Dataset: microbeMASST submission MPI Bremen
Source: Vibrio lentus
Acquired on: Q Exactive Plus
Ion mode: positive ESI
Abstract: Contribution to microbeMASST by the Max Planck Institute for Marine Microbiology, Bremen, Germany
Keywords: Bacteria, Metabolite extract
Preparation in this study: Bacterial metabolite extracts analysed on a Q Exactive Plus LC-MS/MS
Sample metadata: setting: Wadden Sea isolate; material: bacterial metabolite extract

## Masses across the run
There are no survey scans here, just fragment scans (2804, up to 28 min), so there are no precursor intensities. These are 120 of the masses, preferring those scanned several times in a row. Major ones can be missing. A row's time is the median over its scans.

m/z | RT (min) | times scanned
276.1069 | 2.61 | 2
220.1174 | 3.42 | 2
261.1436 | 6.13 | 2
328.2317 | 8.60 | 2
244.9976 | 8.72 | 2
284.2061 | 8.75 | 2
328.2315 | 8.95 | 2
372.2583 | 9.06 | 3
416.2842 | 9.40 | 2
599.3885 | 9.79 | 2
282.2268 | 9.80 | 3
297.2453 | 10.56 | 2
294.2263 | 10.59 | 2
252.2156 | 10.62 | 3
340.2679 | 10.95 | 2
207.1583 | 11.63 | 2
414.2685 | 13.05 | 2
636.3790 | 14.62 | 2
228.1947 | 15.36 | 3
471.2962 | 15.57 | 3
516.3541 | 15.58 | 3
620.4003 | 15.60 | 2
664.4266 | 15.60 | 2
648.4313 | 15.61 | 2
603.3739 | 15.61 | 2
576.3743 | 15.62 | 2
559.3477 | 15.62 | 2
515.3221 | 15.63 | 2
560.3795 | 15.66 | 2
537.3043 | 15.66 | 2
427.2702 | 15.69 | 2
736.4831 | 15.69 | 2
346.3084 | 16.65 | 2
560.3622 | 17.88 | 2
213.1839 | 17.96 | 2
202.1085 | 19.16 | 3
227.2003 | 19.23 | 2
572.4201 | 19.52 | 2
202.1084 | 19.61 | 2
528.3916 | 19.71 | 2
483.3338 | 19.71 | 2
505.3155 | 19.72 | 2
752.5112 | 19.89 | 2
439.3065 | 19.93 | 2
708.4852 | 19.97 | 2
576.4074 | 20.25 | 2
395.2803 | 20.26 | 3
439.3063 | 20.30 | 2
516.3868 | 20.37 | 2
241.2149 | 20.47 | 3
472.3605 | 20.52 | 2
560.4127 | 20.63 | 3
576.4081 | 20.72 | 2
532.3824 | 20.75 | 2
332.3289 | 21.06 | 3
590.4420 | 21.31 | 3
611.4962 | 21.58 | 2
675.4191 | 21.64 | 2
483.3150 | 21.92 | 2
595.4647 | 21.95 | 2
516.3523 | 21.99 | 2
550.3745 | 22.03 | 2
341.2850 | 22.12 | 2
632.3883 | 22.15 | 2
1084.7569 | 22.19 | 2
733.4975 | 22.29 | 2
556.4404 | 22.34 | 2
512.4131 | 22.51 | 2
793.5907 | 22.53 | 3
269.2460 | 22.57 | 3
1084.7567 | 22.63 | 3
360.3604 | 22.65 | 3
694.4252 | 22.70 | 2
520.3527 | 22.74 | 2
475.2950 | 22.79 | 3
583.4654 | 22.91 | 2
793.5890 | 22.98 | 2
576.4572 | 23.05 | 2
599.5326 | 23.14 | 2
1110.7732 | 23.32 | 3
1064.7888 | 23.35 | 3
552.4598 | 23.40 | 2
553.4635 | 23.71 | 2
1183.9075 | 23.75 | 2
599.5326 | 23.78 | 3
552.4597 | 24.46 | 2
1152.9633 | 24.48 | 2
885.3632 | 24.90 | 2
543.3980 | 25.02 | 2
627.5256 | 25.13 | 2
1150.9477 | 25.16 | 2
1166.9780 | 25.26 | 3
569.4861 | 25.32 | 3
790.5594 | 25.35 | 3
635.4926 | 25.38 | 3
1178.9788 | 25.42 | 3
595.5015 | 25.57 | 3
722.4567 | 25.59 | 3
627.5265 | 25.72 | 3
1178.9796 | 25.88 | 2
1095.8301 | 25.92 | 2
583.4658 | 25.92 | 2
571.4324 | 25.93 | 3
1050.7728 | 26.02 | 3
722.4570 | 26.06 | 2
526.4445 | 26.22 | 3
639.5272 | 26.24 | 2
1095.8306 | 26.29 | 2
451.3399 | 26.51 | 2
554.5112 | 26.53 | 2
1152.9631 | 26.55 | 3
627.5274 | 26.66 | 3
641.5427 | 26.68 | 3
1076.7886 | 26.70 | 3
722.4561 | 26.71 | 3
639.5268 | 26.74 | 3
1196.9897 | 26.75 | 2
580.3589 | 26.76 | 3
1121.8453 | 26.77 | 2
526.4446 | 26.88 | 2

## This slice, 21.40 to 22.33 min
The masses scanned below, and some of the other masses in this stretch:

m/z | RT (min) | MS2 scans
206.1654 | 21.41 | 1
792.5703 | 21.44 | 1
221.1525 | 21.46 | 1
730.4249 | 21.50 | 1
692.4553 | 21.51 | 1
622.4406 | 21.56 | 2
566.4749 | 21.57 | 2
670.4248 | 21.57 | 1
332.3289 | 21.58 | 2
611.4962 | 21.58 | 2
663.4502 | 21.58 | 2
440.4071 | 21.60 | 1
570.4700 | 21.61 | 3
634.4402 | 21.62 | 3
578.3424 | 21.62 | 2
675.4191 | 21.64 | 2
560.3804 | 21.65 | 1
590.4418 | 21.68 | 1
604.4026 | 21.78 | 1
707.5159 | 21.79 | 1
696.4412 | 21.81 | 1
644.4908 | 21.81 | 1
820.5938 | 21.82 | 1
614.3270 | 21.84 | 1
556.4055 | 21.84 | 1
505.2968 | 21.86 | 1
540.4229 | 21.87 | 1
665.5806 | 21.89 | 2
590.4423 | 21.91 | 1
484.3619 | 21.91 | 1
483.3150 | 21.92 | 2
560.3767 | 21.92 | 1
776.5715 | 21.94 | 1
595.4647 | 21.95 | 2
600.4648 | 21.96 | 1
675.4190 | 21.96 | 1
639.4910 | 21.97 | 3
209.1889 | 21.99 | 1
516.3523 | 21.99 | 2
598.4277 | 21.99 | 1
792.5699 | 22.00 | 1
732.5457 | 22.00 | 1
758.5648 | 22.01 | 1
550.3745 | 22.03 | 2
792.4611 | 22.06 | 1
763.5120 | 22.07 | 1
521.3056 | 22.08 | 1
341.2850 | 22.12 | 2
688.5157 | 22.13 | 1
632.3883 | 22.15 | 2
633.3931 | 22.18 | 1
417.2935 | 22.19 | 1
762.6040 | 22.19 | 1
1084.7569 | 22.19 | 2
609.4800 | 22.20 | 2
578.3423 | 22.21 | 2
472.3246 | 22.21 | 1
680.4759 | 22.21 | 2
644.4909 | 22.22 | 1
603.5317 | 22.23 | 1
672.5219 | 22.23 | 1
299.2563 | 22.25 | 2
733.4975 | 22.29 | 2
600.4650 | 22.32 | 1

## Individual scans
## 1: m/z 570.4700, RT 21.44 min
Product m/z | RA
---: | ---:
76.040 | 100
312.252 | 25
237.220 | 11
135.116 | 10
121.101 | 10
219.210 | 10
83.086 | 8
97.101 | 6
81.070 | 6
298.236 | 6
Best ion formula, uncertain: C33H64NO6+. Likely class: Carboxylic acids and derivatives.
Fragment ions: m/z 76.040 C2H6NO2+; m/z 81.070 C6H9+; m/z 83.086 C6H11+; m/z 97.101 C7H13+; m/z 121.101 C9H13+; m/z 135.116 C10H15+; m/z 219.210 C16H27+; m/z 237.220 C16H29O+; m/z 298.236 C17H32NO3+; m/z 312.252 C18H34NO3+

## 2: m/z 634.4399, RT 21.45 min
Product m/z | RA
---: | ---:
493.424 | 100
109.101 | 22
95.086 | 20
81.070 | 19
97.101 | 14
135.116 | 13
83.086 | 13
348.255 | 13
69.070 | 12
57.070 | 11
Level 3: PE 28:1 | C33H64NO8P | [M+H]+. Only the total of carbons and double bonds is known.
Fragment ions: m/z 57.070 C4H9+; m/z 69.070 C5H9+; m/z 81.070 C6H9+; m/z 83.086 C6H11+; m/z 95.086 C7H11+; m/z 97.101 C7H13+; m/z 109.101 C8H13+; m/z 135.116 C10H15+; m/z 493.424 C31H57O4+

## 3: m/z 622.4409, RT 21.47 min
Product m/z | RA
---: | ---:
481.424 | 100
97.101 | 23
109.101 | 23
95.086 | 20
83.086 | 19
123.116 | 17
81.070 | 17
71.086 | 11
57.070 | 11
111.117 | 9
Ion formula C32H65NO8P+; adduct and structure open. Likely class: Glycerophospholipids.
Fragment ions: m/z 57.070 C4H9+; m/z 71.086 C5H11+; m/z 81.070 C6H9+; m/z 83.086 C6H11+; m/z 95.086 C7H11+; m/z 97.101 C7H13+; m/z 109.101 C8H13+; m/z 111.117 C8H15+; m/z 123.116 C9H15+; m/z 481.424 C30H57O4+

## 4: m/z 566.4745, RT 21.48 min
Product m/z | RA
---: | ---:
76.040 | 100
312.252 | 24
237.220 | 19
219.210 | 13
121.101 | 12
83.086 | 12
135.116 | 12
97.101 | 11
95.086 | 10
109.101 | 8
Ion formula C34H64NO5+; adduct and structure open.
Fragment ions: m/z 76.040 C2H6NO2+; m/z 83.086 C6H11+; m/z 95.086 C7H11+; m/z 97.101 C7H13+; m/z 109.101 C8H13+; m/z 121.101 C9H13+; m/z 135.116 C10H15+; m/z 219.210 C16H27+; m/z 237.220 C16H29O+; m/z 312.252 C18H34NO3+

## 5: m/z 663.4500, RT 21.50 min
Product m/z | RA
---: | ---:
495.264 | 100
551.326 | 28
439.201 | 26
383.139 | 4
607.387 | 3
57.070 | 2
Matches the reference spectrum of Tris(2,4-di-tert-butylphenyl)phosphate. Formula C42H63O4P, ion [M+H]+, structure CC(C)(C)c1ccc(OP(=O)(Oc2ccc(C(C)(C)C)cc2C(C)(C)C)Oc2ccc(C(C)(C)C)cc2C(C)(C)C)c(C(C)(C)C)c1. Compound class: Organic acids and derivatives > Organic phosphoric acids and derivatives.
Fragment ions: m/z 383.139 C22H24O4P+; m/z 439.201 C26H32O4P+; m/z 495.264 C30H40O4P+; m/z 551.326 C34H48O4P+

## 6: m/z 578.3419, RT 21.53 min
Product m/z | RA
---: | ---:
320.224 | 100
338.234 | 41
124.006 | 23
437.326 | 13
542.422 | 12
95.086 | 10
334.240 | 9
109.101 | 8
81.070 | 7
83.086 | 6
Ion formula C28H53NO9P+; adduct and structure open. This scan alone may not settle the call.

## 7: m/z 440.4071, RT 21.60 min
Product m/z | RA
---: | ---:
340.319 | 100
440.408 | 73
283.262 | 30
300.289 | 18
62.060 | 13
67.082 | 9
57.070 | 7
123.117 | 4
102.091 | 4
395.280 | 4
C27H54NO3+; most likely C27H53NO3 as [M+H]+. No structure assigned.
Fragment ions: m/z 57.070 C4H9+; m/z 62.060 C2H8NO+; m/z 102.091 C5H12NO+; m/z 123.117 C9H15+; m/z 283.262 C18H35O2+; m/z 300.289 C18H38NO2+; m/z 340.319 C21H42NO2+; m/z 440.408 C27H54NO3+ (precursor)
Possible structures for C27H53NO3 [M+H]+ (probability): 15% CCCCCCCCCCCCCCCC(=O)OCCN1C(C)(C)CC(O)CC1(C)C (in silico); 85% not listed

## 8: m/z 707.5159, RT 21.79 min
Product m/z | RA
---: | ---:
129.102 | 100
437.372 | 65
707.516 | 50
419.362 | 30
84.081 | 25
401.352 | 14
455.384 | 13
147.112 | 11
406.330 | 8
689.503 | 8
Candidate ion formulas, none certain: C40H71N2O8+ 0.84. If right, neutral C40H70N2O8, [M+H]+. If C40H71N2O8+: assigned product ions: 455.384 C26H51N2O4+, 437.372 C26H49N2O3+, 419.362 C26H47N2O2+, 406.330 C25H44NO3+, 401.352 C26H45N2O+, 147.112 C6H15N2O2+, 129.102 C6H13N2O+, 84.081 C5H10N+. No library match.

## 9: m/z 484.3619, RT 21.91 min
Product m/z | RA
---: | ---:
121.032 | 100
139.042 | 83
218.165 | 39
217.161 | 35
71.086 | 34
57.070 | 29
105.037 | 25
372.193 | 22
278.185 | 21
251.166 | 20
Best ion formula, uncertain: C27H50NO6+. This scan alone may not settle the call.

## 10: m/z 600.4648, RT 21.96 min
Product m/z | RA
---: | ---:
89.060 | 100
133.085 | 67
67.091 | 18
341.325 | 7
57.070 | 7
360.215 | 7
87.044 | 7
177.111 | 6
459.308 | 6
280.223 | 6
Tentatively Polidocanol, CCCCCCCCCCCCOCCOCCOCCOCCOCCOCCOCCOCCOCCO or a related isomer (C30H62O10, [M+NH4]+). This scan alone may not settle the call.
Fragment ions: m/z 57.070 C4H9+; m/z 87.044 C4H7O2+; m/z 89.060 C4H9O2+; m/z 133.085 C6H13O3+; m/z 177.111 C8H17O4+

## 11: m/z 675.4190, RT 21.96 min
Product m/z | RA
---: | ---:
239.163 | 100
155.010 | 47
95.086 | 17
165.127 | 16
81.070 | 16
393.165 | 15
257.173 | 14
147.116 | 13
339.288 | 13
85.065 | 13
Low-mass fragments fit 165.127 C11H17O+, 147.116 C11H15+, 95.086 C7H11+, 85.065 C5H9O+, 81.070 C6H9+. No formula scored well. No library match.

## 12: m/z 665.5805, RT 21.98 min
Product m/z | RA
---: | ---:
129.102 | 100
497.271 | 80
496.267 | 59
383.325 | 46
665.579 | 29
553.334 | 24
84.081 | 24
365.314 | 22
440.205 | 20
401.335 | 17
C40H77N2O5+; most likely C40H76N2O5 as [M+H]+. No structure assigned. This scan alone may not settle the call.
Fragment ions: m/z 84.081 C5H10N+; m/z 129.102 C6H13N2O+; m/z 365.314 C22H41N2O2+; m/z 383.325 C22H43N2O3+; m/z 665.579 C40H77N2O5+ (precursor)

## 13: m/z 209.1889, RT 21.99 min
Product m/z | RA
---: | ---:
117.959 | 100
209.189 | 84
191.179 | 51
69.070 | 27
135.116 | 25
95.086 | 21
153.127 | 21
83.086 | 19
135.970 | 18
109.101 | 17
Ion formula C14H25O+; adduct and structure open.
Fragment ions: m/z 69.070 C5H9+; m/z 83.086 C6H11+; m/z 95.086 C7H11+; m/z 109.101 C8H13+; m/z 135.116 C10H15+ (C4H10O lost); m/z 153.127 C10H17O+ (C4H8 lost); m/z 191.179 C14H23+ (H2O lost); m/z 209.189 C14H25O+ (precursor)

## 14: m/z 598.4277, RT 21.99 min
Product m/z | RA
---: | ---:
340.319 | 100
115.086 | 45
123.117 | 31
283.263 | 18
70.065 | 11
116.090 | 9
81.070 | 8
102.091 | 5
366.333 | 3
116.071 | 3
Low-mass fragments fit 123.117 C9H15+, 115.086 C5H11N2O+, 81.070 C6H9+, 70.065 C4H8N+. No formula scored well. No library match.

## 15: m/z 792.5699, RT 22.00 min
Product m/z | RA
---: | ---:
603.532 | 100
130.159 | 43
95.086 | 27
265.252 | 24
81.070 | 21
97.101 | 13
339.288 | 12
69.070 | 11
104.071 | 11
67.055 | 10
Ion formula C42H83NO10P+; adduct and structure open.
Fragment ions: m/z 67.055 C5H7+; m/z 69.070 C5H9+; m/z 81.070 C6H9+; m/z 95.086 C7H11+; m/z 97.101 C7H13+; m/z 265.252 C18H33O+; m/z 339.288 C21H39O3+; m/z 603.532 C39H71O4+

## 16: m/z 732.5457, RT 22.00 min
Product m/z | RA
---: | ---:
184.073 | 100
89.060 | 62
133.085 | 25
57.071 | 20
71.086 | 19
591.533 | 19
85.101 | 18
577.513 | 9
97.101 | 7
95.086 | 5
Low-mass fragments fit 97.101 C7H13+, 95.086 C7H11+, 89.060 C4H9O2+, 85.101 C6H13+, 71.086 C5H11+. No formula scored well. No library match.

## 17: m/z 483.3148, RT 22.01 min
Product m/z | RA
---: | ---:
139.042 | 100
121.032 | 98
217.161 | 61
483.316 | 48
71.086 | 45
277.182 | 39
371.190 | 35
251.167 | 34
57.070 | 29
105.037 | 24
Best ion formula, uncertain: C24H51O5S2+.
Fragment ions: m/z 57.070 C4H9+; m/z 71.086 C5H11+; m/z 105.037 C4H9OS+; m/z 121.032 C4H9O2S+; m/z 139.042 C4H11O3S+; m/z 217.161 C12H25OS+; m/z 251.167 C12H27O3S+; m/z 277.182 C14H29O3S+; m/z 371.190 C16H35O5S2+; m/z 483.316 C24H51O5S2+ (precursor)
Possible structures for C24H50O5S2 [M+H]+ (probability): 9% CCCCC(CC)COCCS(=O)CCOCCS(=O)CCOCC(CC)CCCC (in silico); 3% CCCCCCCCOCCS(=O)CCOCCS(=O)CCOCCCCCCCC (in silico); 88% not listed

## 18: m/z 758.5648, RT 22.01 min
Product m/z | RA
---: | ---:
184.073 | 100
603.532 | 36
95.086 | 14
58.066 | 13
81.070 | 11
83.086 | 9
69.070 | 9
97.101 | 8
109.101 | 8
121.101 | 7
Ion formula C42H81NO8P+; adduct and structure open. Likely class: Glycerophospholipids.
Fragment ions: m/z 58.066 C3H8N+; m/z 69.070 C5H9+; m/z 81.070 C6H9+; m/z 83.086 C6H11+; m/z 95.086 C7H11+; m/z 97.101 C7H13+; m/z 109.101 C8H13+; m/z 121.101 C9H13+; m/z 184.073 C5H15NO4P+; m/z 603.532 C39H71O4+

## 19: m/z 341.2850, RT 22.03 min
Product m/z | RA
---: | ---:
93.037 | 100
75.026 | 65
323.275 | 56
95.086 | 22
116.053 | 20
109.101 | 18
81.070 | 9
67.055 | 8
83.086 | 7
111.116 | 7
Low-mass fragments fit 109.101 C8H13+, 95.086 C7H11+, 83.086 C6H11+, 81.070 C6H9+, 67.055 C5H7+. No formula scored well. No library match.

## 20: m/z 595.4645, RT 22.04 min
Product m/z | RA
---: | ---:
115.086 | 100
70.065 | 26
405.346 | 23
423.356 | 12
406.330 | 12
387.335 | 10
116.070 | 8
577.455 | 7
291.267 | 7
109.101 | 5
C34H63N2O6+; most likely C34H62N2O6 as [M+H]+. No structure assigned.
Fragment ions: m/z 70.065 C4H8N+; m/z 109.101 C8H13+; m/z 115.086 C5H11N2O+; m/z 116.070 C5H10NO2+; m/z 387.335 C25H43N2O+; m/z 405.346 C25H45N2O2+; m/z 406.330 C25H44NO3+; m/z 423.356 C25H47N2O3+; m/z 577.455 C34H61N2O5+ (H2O lost)

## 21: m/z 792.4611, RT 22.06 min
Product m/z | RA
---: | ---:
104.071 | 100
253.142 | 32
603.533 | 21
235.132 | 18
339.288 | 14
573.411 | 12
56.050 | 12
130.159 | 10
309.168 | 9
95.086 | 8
Low-mass fragments fit 130.159 C8H20N+, 104.071 C4H10NO2+, 95.086 C7H11+, 56.050 C3H6N+. No formula scored well. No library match.

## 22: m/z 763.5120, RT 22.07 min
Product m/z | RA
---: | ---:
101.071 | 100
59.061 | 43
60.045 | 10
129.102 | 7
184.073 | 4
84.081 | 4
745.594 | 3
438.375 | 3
Low-mass fragments fit 129.102 C6H13N2O+, 101.071 C4H9N2O+, 59.061 C2H7N2+. No formula scored well. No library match.

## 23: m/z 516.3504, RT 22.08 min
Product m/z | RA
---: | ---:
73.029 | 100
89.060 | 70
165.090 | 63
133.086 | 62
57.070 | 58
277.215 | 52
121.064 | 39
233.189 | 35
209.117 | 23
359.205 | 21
C27H50NO8+; most likely C27H46O8 as [M+NH4]+. No structure assigned.
Fragment ions: m/z 57.070 C4H9+; m/z 73.029 C3H5O2+; m/z 121.064 C8H9O+; m/z 165.090 C10H13O2+; m/z 209.117 C12H17O3+; m/z 233.189 C16H25O+; m/z 277.215 C18H29O2+; m/z 359.205 C18H31O7+
Possible structures for C27H46O8 [M+NH4]+ (probability): 16% CC(C)(C)CC(C)(C)c1ccc(OCCOCCOCCOCCOCCOCCOC=O)cc1 (in silico); 84% not listed

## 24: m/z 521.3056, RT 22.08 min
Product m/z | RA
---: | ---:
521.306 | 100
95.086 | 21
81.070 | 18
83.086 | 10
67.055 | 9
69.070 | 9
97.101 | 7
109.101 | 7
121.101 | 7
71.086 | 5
C27H46NaO8+; most likely C27H46O8 as [M+Na]+. No structure assigned. This ion alone may not settle the call.
Fragment ions: m/z 67.055 C5H7+; m/z 69.070 C5H9+; m/z 71.086 C5H11+; m/z 81.070 C6H9+; m/z 83.086 C6H11+; m/z 95.086 C7H11+; m/z 97.101 C7H13+; m/z 109.101 C8H13+; m/z 121.101 C9H13+; m/z 521.306 C27H46NaO8+ (precursor)

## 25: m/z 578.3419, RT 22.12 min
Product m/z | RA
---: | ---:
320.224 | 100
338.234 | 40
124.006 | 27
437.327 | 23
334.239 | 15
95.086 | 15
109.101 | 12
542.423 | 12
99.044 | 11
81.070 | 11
Ion formula C28H53NO9P+; adduct and structure open. This scan alone may not settle the call.

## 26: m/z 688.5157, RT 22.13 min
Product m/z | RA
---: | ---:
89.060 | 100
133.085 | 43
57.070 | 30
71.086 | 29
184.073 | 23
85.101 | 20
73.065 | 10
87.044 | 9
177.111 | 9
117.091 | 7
Tentatively CCCCCCCCCCCCOCCOCCOCCOCCOCCOCCOCCOCCOCCOCCOCCO or a related isomer (C34H70O12, [M+NH4]+).
Fragment ions: m/z 57.070 C4H9+; m/z 71.086 C5H11+; m/z 73.065 C4H9O+; m/z 85.101 C6H13+; m/z 87.044 C4H7O2+; m/z 89.060 C4H9O2+; m/z 117.091 C6H13O2+; m/z 133.085 C6H13O3+; m/z 177.111 C8H17O4+

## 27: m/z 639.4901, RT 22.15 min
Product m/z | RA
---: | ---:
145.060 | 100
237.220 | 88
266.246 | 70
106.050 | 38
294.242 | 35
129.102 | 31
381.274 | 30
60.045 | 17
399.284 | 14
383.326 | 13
C36H67N2O7+; most likely C36H66N2O7 as [M+H]+. No structure assigned. Likely class: Carboxylic acids and derivatives.
Fragment ions: m/z 60.045 C2H6NO+; m/z 106.050 C3H8NO3+; m/z 129.102 C6H13N2O+; m/z 145.060 C5H9N2O3+; m/z 237.220 C16H29O+; m/z 266.246 C17H32NO+; m/z 294.242 C18H32NO2+; m/z 381.274 C21H37N2O4+; m/z 383.326 C22H43N2O3+; m/z 399.284 C21H39N2O5+

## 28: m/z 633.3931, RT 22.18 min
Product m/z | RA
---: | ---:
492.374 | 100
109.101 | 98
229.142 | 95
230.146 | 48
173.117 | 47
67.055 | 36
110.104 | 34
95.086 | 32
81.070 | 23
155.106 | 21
Low-mass fragments fit 155.106 C9H15O2+, 109.101 C8H13+, 95.086 C7H11+, 81.070 C6H9+, 67.055 C5H7+. No formula scored well. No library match.

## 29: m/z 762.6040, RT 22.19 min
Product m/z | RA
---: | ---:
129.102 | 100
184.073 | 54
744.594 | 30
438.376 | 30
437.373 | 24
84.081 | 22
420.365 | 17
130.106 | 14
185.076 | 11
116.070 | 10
Low-mass fragments fit 129.102 C6H13N2O+, 116.070 C5H10NO2+, 84.081 C5H10N+. No formula scored well. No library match.

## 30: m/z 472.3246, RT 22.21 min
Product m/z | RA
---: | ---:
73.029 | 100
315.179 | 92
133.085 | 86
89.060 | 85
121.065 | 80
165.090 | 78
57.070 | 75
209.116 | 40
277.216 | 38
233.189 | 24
C25H46NO7+; most likely C25H42O7 as [M+NH4]+. No structure assigned. Likely class: Benzene and substituted derivatives.
Fragment ions: m/z 57.070 C4H9+; m/z 73.029 C3H5O2+; m/z 121.065 C8H9O+; m/z 165.090 C10H13O2+; m/z 209.116 C12H17O3+; m/z 233.189 C16H25O+; m/z 277.216 C18H29O2+; m/z 315.179 C16H27O6+
Possible structures for C25H42O7 [M+NH4]+ (probability): 17% CC(C)(C)CC(C)(C)c1ccc(OCCOCCOCCOCCOCCOC=O)cc1 (in silico); 83% not listed

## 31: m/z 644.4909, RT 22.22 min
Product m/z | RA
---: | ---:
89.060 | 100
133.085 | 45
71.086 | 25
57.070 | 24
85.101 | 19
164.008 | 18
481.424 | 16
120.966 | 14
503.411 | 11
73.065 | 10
Tentatively CCCCCCCCCCCCOCCOCCOCCOCCOCCOCCOCCOCCOCCOCCO or a related isomer (C32H66O11, [M+NH4]+). Likely class: Organooxygen compounds.
Fragment ions: m/z 57.070 C4H9+; m/z 71.086 C5H11+; m/z 73.065 C4H9O+; m/z 85.101 C6H13+; m/z 89.060 C4H9O2+; m/z 133.085 C6H13O3+; m/z 481.424 C30H57O4+

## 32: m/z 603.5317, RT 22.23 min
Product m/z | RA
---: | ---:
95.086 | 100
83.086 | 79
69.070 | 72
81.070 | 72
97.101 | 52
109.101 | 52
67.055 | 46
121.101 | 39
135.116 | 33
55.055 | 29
Ion formula C39H71O4+; adduct and structure open.
Fragment ions: m/z 55.055 C4H7+; m/z 67.055 C5H7+; m/z 69.070 C5H9+; m/z 81.070 C6H9+; m/z 83.086 C6H11+; m/z 95.086 C7H11+; m/z 97.101 C7H13+; m/z 109.101 C8H13+; m/z 121.101 C9H13+; m/z 135.116 C10H15+

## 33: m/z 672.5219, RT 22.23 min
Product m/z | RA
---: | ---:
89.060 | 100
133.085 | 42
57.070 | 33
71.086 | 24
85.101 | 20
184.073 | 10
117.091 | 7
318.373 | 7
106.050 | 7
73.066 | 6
Tentatively CCCCCCCCCCCCCCOCCOCCOCCOCCOCCOCCOCCOCCOCCOCCO or a related isomer (C34H70O11, [M+NH4]+). Likely class: Organooxygen compounds.
Fragment ions: m/z 57.070 C4H9+; m/z 71.086 C5H11+; m/z 73.066 C4H9O+; m/z 85.101 C6H13+; m/z 89.060 C4H9O2+; m/z 117.091 C6H13O2+; m/z 133.085 C6H13O3+
Possible structures for C34H70O11 [M+NH4]+ (probability): 40% CCCCCCCCCCCCCCOCCOCCOCCOCCOCCOCCOCCOCCOCCOCCO; 60% not listed

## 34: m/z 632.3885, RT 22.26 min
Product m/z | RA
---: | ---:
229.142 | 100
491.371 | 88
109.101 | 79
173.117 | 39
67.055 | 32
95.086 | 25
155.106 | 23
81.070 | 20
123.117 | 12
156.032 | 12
Best ion formula, uncertain: C34H59KNO7+. This ion alone may not settle the call.
Fragment ions: m/z 67.055 C5H7+; m/z 81.070 C6H9+; m/z 95.086 C7H11+; m/z 109.101 C8H13+; m/z 123.117 C9H15+; m/z 155.106 C9H15O2+; m/z 173.117 C9H17O3+; m/z 229.142 C12H21O4+; m/z 491.371 C30H51O5+

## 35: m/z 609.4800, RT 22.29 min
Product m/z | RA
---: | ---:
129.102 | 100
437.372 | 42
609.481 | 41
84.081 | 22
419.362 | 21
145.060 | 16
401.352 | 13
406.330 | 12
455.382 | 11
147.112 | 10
Best ion formula, uncertain: C35H65N2O6+.
Fragment ions: m/z 84.081 C5H10N+; m/z 129.102 C6H13N2O+; m/z 145.060 C5H9N2O3+; m/z 147.112 C6H15N2O2+; m/z 401.352 C26H45N2O+; m/z 406.330 C25H44NO3+; m/z 419.362 C26H47N2O2+; m/z 437.372 C26H49N2O3+; m/z 455.382 C26H51N2O4+; m/z 609.481 C35H65N2O6+ (precursor)

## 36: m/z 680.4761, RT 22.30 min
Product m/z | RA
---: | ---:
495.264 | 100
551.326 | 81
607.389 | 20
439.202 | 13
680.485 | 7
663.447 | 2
Tentatively Tris(2,4-di-tert-butylphenyl)phosphate, CC(C)(C)c1ccc(OP(=O)(Oc2ccc(C(C)(C)C)cc2C(C)(C)C)Oc2ccc(C(C)(C)C)cc2C(C)(C)C)c(C(C)(C)C)c1 (C42H63O4P, [M+NH4]+). Likely class: Organic phosphoric acids and derivatives.
Fragment ions: m/z 439.202 C26H32O4P+; m/z 495.264 C30H40O4P+; m/z 551.326 C34H48O4P+; m/z 607.389 C38H56O4P+ (C4H11N lost); m/z 680.485 C42H67NO4P+ (precursor)
Possible structures for C42H63O4P [M+NH4]+ (probability): 63% Tris(2,4-di-tert-butylphenyl)phosphate, CC(C)(C)c1ccc(OP(=O)(Oc2ccc(C(C)(C)C)cc2C(C)(C)C)Oc2ccc(C(C)(C)C)cc2C(C)(C)C)c(C(C)(C)C)c1; 37% not listed

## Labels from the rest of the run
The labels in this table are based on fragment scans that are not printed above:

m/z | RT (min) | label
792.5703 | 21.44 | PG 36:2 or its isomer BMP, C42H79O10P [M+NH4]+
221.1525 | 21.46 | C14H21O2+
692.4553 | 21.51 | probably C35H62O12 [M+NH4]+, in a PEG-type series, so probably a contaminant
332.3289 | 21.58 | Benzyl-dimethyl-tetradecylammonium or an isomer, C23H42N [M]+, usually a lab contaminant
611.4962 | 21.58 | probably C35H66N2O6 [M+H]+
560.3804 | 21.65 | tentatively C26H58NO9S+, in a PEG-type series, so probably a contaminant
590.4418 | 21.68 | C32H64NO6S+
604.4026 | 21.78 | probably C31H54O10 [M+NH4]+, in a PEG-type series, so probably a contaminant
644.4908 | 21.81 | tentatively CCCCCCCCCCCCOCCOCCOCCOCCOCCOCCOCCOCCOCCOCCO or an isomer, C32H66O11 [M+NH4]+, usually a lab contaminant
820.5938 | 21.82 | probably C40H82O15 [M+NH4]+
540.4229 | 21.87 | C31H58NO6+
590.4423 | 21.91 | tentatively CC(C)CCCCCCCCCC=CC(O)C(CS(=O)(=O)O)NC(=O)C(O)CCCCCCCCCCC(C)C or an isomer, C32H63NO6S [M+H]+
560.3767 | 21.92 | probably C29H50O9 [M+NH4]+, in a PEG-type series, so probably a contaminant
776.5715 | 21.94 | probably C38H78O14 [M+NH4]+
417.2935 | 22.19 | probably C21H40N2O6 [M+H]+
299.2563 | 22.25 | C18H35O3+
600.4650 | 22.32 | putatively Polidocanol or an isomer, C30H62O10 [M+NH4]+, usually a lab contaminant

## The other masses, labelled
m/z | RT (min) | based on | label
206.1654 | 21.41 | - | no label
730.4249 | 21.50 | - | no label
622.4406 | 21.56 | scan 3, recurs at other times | C32H65NO8P+ (perhaps background, or a peak's tail)
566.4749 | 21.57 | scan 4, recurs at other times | C34H64NO5+ (perhaps background, or a peak's tail)
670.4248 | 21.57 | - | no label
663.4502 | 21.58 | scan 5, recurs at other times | putatively Tris(2,4-di-tert-butylphenyl)phosphate, C42H63O4P [M+H]+, usually a lab contaminant (perhaps background, or a peak's tail)
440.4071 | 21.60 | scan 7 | probably C27H53NO3 [M+H]+
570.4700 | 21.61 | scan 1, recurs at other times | tentatively C33H64NO6+ (perhaps background, or a peak's tail)
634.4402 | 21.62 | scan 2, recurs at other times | PE 28:1, C33H64NO8P [M+H]+ (perhaps background, or a peak's tail)
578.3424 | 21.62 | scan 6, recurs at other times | probably C28H53NO9P+ (perhaps background, or a peak's tail)
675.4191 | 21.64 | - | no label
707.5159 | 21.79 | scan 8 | no label
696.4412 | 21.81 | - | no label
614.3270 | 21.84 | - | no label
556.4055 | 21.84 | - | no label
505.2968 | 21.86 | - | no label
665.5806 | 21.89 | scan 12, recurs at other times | probably C40H76N2O5 [M+H]+ (perhaps background, or a peak's tail)
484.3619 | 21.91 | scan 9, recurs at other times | tentatively C27H50NO6+ (perhaps background, or a peak's tail)
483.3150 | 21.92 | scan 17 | tentatively C24H51O5S2+
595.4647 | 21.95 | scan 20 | probably C34H62N2O6 [M+H]+
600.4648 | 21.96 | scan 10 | tentatively Polidocanol or an isomer, C30H62O10 [M+NH4]+, usually a lab contaminant
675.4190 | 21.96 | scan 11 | no label
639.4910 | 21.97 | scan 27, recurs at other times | probably C36H66N2O7 [M+H]+ (perhaps background, or a peak's tail)
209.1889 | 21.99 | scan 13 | C14H25O+
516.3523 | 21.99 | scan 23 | probably C27H46O8 [M+NH4]+, in a PEG-type series, so probably a contaminant
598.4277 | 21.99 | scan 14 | no label
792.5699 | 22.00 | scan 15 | C42H83NO10P+
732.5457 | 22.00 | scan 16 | no label
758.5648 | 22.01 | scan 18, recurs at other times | C42H81NO8P+ (perhaps background, or a peak's tail)
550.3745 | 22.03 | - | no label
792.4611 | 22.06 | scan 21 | no label
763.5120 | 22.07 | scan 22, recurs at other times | no label (perhaps background, or a peak's tail)
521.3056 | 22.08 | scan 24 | probably C27H46O8 [M+Na]+
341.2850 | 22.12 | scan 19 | no label
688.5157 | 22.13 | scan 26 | tentatively CCCCCCCCCCCCOCCOCCOCCOCCOCCOCCOCCOCCOCCOCCOCCO or an isomer, C34H70O12 [M+NH4]+, usually a lab contaminant
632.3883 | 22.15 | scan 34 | tentatively C34H59KNO7+
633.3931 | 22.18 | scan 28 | no label
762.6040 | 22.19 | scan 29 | no label
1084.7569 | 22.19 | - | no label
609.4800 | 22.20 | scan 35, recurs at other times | tentatively C35H65N2O6+ (perhaps background, or a peak's tail)
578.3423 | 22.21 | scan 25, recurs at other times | probably C28H53NO9P+ (perhaps background, or a peak's tail)
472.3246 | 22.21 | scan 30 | probably C25H42O7 [M+NH4]+, in a PEG-type series, so probably a contaminant
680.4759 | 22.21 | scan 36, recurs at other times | tentatively Tris(2,4-di-tert-butylphenyl)phosphate, C42H63O4P [M+NH4]+, usually a lab contaminant (perhaps background, or a peak's tail)
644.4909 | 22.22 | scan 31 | tentatively CCCCCCCCCCCCOCCOCCOCCOCCOCCOCCOCCOCCOCCOCCO or an isomer, C32H66O11 [M+NH4]+, usually a lab contaminant
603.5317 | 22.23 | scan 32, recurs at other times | C39H71O4+ (perhaps background, or a peak's tail)
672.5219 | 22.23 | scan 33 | tentatively CCCCCCCCCCCCCCOCCOCCOCCOCCOCCOCCOCCOCCOCCOCCO or an isomer, C34H70O11 [M+NH4]+, usually a lab contaminant
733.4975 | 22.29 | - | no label